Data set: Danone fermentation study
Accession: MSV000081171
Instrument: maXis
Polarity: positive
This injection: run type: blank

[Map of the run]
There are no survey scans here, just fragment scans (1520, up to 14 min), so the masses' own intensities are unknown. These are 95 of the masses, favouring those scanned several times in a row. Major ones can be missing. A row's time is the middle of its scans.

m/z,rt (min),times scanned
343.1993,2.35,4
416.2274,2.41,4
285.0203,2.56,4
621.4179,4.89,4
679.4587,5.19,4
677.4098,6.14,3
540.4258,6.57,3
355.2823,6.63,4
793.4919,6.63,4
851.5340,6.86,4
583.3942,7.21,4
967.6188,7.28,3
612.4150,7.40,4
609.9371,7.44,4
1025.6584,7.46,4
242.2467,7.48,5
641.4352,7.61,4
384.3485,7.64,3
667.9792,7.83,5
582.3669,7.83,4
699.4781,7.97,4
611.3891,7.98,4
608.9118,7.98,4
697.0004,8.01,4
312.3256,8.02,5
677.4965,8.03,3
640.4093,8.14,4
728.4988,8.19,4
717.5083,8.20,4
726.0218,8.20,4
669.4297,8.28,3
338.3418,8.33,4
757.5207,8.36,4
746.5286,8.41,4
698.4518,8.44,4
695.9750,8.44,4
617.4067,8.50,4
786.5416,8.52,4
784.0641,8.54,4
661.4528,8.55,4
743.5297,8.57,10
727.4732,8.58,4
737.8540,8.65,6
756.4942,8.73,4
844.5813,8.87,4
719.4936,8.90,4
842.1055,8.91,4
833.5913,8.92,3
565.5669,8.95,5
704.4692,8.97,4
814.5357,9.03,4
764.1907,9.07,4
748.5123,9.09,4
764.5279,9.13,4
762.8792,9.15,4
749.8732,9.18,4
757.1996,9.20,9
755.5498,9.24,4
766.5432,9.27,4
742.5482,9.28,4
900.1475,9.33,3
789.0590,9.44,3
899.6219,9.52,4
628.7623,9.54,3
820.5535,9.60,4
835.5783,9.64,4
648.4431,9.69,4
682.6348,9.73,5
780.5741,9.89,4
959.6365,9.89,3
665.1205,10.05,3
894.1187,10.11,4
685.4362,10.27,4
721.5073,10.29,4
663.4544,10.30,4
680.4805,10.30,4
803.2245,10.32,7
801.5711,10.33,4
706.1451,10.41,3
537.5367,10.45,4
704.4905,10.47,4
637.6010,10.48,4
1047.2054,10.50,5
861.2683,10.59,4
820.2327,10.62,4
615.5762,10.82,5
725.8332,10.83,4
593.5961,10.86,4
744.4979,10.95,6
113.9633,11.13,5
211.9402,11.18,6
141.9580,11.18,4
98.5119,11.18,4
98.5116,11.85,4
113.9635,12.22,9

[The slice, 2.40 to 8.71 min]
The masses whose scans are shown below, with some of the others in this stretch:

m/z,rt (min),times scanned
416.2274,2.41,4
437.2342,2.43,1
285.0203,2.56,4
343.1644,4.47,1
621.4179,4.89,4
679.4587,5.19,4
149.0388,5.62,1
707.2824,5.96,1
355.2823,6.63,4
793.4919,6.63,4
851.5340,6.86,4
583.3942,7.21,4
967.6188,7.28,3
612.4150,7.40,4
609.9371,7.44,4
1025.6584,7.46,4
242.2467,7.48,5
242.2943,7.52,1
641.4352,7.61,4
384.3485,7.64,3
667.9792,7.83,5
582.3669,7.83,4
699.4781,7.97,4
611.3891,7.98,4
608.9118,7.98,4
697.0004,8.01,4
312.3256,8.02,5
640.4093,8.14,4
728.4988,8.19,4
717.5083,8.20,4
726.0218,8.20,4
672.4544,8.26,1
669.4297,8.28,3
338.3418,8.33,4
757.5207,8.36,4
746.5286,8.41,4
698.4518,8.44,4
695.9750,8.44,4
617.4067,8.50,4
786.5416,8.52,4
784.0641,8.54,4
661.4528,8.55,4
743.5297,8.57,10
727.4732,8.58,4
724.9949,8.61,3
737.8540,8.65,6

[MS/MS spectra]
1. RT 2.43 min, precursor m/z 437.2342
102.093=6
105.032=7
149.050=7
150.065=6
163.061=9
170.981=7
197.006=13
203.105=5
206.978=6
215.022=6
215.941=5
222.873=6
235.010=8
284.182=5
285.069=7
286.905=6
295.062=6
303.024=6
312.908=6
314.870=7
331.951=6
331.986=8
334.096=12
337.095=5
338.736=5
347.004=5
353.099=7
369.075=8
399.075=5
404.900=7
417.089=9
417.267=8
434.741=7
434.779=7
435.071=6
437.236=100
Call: Ion formula probably C18H38NaO10+. Another ion of the same compound would help confirm this.

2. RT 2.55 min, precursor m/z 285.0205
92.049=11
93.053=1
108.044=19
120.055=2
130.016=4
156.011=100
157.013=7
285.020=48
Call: C10H9ClN4O2S, seen as [M+H]+; assigned to Sulfachloropyridazine, Nc1ccc(S(=O)(=O)Nc2ccc(Cl)nn2)cc1.
Peaks: m/z 92.049 C6H6N+ (*c1ccc(N)cc1) | m/z 108.044 C6H6NO+ | m/z 156.011 C6H6NO2S+ (*S(=O)(=O)c1ccc(N)cc1) | m/z 285.020 precursor
Ranked candidates for C10H9ClN4O2S [M+H]+: Sulfachloropyridazine, Nc1ccc(S(=O)(=O)Nc2ccc(Cl)nn2)cc1: 91% | Sulfaclozine, Nc1ccc(S(=O)(=O)Nc2cncc(Cl)n2)cc1: 4% | none of these: 5%

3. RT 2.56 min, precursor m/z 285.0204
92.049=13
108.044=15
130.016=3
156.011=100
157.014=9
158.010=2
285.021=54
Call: C10H9ClN4O2S, seen as [M+H]+; assigned to Sulfachloropyridazine, Nc1ccc(S(=O)(=O)Nc2ccc(Cl)nn2)cc1. Likely class: Benzene and substituted derivatives.
Peaks: m/z 92.049 C6H6N+ (*c1ccc(N)cc1) | m/z 108.044 C6H6NO+ | m/z 156.011 C6H6NO2S+ (*S(=O)(=O)c1ccc(N)cc1) | m/z 285.021 precursor
Ranked candidates for C10H9ClN4O2S [M+H]+: Sulfachloropyridazine, Nc1ccc(S(=O)(=O)Nc2ccc(Cl)nn2)cc1: 91% | Sulfaclozine, Nc1ccc(S(=O)(=O)Nc2cncc(Cl)n2)cc1: 4% | none of these: 5%

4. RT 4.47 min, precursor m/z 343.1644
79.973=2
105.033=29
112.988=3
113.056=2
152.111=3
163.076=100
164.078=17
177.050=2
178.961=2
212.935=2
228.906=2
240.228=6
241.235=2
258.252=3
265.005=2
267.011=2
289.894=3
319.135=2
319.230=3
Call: Formula candidates: C19H23N2O4+, score 0.58. If right, neutral C19H22N2O4, [M+H]+. Under C19H23N2O4+: assigned ions: 163.076 C10H11O2+, 105.033 C7H5O+.

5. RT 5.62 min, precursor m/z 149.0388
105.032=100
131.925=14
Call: Ion formula probably C12H5+. Possibly formed in the source.

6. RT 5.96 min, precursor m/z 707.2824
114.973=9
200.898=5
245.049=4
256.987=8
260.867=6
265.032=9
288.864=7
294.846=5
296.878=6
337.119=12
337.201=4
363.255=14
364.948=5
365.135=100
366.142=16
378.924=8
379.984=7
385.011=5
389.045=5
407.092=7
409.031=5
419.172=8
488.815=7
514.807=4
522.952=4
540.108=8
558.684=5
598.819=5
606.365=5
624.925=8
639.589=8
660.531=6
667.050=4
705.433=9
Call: Ion formula probably C40H44NaO10+.
Peaks: m/z 245.049 C6H13O10+ | m/z 265.032 C10H10NaO7+ | m/z 337.119 C22H18NaO2+ | m/z 337.201 C19H29O5+ | m/z 365.135 C20H22NaO5+ | m/z 366.142 C20H23NaO5+• | m/z 407.092 C26H15O5+ | m/z 419.172 C22H27O8+

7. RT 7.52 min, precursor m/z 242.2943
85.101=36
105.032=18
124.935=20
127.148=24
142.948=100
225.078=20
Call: No confident match or formula.

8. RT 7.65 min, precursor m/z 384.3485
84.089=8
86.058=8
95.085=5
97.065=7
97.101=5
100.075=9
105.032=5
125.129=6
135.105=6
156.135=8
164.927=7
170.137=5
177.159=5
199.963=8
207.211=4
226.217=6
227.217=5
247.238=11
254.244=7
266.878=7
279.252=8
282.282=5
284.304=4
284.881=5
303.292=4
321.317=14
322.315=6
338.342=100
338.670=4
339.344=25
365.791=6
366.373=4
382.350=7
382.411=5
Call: The ion is C23H46NO3+.
Peaks: m/z 95.085 C7H11+ | m/z 97.065 C6H9O+ | m/z 97.101 C7H13+ | m/z 100.075 C5H10NO+ | m/z 226.217 C14H28NO+ | m/z 338.342 C22H44NO+ (loss of CH2O2)

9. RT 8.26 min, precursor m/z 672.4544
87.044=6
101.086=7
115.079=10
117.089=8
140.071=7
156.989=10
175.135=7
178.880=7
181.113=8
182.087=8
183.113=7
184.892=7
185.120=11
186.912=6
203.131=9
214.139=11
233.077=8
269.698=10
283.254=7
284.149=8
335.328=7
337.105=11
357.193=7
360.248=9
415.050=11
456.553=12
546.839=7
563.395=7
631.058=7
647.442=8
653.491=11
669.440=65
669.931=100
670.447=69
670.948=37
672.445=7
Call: Fragments with one fitting formula: 140.071 C7H10NO2+, 87.044 C4H7O2+.

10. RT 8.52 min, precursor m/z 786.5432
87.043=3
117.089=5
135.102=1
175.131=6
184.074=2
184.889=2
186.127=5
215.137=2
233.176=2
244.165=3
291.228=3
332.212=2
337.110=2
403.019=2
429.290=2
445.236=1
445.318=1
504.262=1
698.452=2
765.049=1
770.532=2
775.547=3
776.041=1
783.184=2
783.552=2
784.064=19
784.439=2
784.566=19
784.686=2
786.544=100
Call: Ion formula probably C46H77NO7P+. This scan alone may not settle the call.

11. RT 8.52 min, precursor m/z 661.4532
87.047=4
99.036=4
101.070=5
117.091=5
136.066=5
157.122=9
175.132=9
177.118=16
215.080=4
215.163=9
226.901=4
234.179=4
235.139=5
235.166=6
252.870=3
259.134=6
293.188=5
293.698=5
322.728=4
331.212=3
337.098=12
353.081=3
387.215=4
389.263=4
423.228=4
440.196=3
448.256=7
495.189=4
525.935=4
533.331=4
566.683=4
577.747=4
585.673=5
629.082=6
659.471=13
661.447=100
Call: Fragments with one fitting formula: 157.122 C9H17O2+, 101.070 C4H9N2O+.

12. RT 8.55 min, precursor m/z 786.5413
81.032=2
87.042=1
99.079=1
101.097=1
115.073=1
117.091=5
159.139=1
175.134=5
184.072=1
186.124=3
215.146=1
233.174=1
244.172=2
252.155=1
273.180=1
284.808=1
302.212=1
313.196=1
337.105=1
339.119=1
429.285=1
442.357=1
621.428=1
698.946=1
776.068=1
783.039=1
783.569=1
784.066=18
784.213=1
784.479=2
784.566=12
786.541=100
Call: Ion formula probably C46H77NO7P+. This scan alone may not settle the call.

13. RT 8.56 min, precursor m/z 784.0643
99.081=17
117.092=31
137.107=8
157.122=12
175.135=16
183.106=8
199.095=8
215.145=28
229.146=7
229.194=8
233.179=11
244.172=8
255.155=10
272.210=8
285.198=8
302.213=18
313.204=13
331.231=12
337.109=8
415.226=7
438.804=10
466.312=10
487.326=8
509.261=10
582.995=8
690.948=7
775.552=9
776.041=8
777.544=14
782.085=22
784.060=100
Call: Fragments with one fitting formula: 157.122 C9H17O2+, 137.107 C8H13N2+, 99.081 C6H11O+.

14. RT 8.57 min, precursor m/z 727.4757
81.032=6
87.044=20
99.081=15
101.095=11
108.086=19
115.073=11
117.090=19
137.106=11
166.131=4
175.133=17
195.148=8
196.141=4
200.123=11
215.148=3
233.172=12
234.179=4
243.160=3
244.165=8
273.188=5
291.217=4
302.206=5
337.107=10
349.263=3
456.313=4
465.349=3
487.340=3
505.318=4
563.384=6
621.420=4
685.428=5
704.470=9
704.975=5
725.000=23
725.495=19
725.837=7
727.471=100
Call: Neutral losses: C3H6 to 685.428. Fragments with one fitting formula: 137.106 C8H13N2+, 99.081 C6H11O+, 87.044 C4H7O2+.

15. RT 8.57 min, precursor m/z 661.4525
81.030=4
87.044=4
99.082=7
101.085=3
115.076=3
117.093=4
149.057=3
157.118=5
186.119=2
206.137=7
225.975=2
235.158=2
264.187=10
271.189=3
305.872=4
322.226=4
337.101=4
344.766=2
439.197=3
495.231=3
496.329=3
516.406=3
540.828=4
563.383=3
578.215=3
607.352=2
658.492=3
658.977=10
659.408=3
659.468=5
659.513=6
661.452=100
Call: Fragments with one fitting formula: 115.076 C6H11O2+, 87.044 C4H7O2+.

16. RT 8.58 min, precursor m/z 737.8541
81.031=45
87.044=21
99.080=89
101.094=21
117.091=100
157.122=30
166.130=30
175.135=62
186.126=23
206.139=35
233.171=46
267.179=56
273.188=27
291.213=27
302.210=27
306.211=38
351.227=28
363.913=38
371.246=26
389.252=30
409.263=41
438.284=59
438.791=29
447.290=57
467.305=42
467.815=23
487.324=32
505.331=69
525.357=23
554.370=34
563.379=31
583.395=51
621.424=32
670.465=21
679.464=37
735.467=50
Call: Fragments with one fitting formula: 117.091 C6H13O2+, 87.044 C4H7O2+.

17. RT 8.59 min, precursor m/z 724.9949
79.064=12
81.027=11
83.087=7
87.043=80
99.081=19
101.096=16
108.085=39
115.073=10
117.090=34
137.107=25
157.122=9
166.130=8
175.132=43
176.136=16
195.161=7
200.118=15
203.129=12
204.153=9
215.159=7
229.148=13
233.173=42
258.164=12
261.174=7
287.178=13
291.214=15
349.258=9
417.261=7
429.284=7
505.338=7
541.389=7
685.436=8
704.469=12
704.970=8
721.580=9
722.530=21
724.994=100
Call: Fragments with one fitting formula: 137.107 C8H13N2+, 101.096 C6H13O+, 99.081 C6H11O+, 87.043 C4H7O2+.

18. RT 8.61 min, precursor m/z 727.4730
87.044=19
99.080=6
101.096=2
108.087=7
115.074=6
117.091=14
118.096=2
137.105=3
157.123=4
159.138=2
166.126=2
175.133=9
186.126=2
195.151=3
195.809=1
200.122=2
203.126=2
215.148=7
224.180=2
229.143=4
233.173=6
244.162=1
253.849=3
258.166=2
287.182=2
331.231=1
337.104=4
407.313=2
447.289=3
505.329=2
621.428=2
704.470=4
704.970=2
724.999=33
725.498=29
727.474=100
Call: Fragments with one fitting formula: 159.138 C9H19O2+, 87.044 C4H7O2+.

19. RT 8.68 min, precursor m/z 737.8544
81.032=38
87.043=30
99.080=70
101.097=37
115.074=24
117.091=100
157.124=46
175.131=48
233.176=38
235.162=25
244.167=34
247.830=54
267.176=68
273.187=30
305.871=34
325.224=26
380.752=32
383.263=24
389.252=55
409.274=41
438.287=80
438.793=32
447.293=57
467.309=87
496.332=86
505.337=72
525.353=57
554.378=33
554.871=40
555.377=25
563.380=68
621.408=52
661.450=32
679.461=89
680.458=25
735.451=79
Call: Fragments with one fitting formula: 117.091 C6H13O2+, 101.097 C6H13O+, 99.080 C6H11O+, 87.043 C4H7O2+.

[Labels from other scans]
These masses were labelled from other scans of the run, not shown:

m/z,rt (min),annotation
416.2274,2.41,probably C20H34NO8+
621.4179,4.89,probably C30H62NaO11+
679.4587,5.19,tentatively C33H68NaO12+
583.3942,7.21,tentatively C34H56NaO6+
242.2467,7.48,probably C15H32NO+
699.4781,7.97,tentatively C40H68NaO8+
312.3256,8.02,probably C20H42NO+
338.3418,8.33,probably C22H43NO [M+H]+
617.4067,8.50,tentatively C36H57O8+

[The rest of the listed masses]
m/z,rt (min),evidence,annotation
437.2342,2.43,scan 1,tentatively C18H38NaO10+
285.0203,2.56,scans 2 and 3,"Sulfachloropyridazine, C10H9ClN4O2S [M+H]+, often an added standard"
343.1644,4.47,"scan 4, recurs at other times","unlabelled (perhaps background, or a peak's tail)"
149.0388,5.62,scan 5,tentatively C12H5+
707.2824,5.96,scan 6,tentatively C40H44NaO10+
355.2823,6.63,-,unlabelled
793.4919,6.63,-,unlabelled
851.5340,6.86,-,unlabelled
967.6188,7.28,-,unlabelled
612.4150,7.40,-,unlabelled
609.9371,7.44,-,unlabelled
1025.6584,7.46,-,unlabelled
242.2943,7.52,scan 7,unlabelled
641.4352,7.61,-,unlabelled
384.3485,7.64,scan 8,C23H46NO3+
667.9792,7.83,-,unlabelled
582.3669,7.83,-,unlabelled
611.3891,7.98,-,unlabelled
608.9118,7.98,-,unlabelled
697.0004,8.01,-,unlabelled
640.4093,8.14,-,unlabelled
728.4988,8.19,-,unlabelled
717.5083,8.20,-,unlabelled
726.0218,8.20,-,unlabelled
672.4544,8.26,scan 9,unlabelled
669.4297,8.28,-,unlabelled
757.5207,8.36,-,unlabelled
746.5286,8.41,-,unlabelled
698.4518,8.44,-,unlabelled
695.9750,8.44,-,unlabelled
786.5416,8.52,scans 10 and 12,tentatively C46H77NO7P+
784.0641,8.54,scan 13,unlabelled
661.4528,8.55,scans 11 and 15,unlabelled
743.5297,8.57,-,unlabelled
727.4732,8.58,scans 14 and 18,unlabelled
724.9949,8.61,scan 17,unlabelled
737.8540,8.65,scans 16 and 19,unlabelled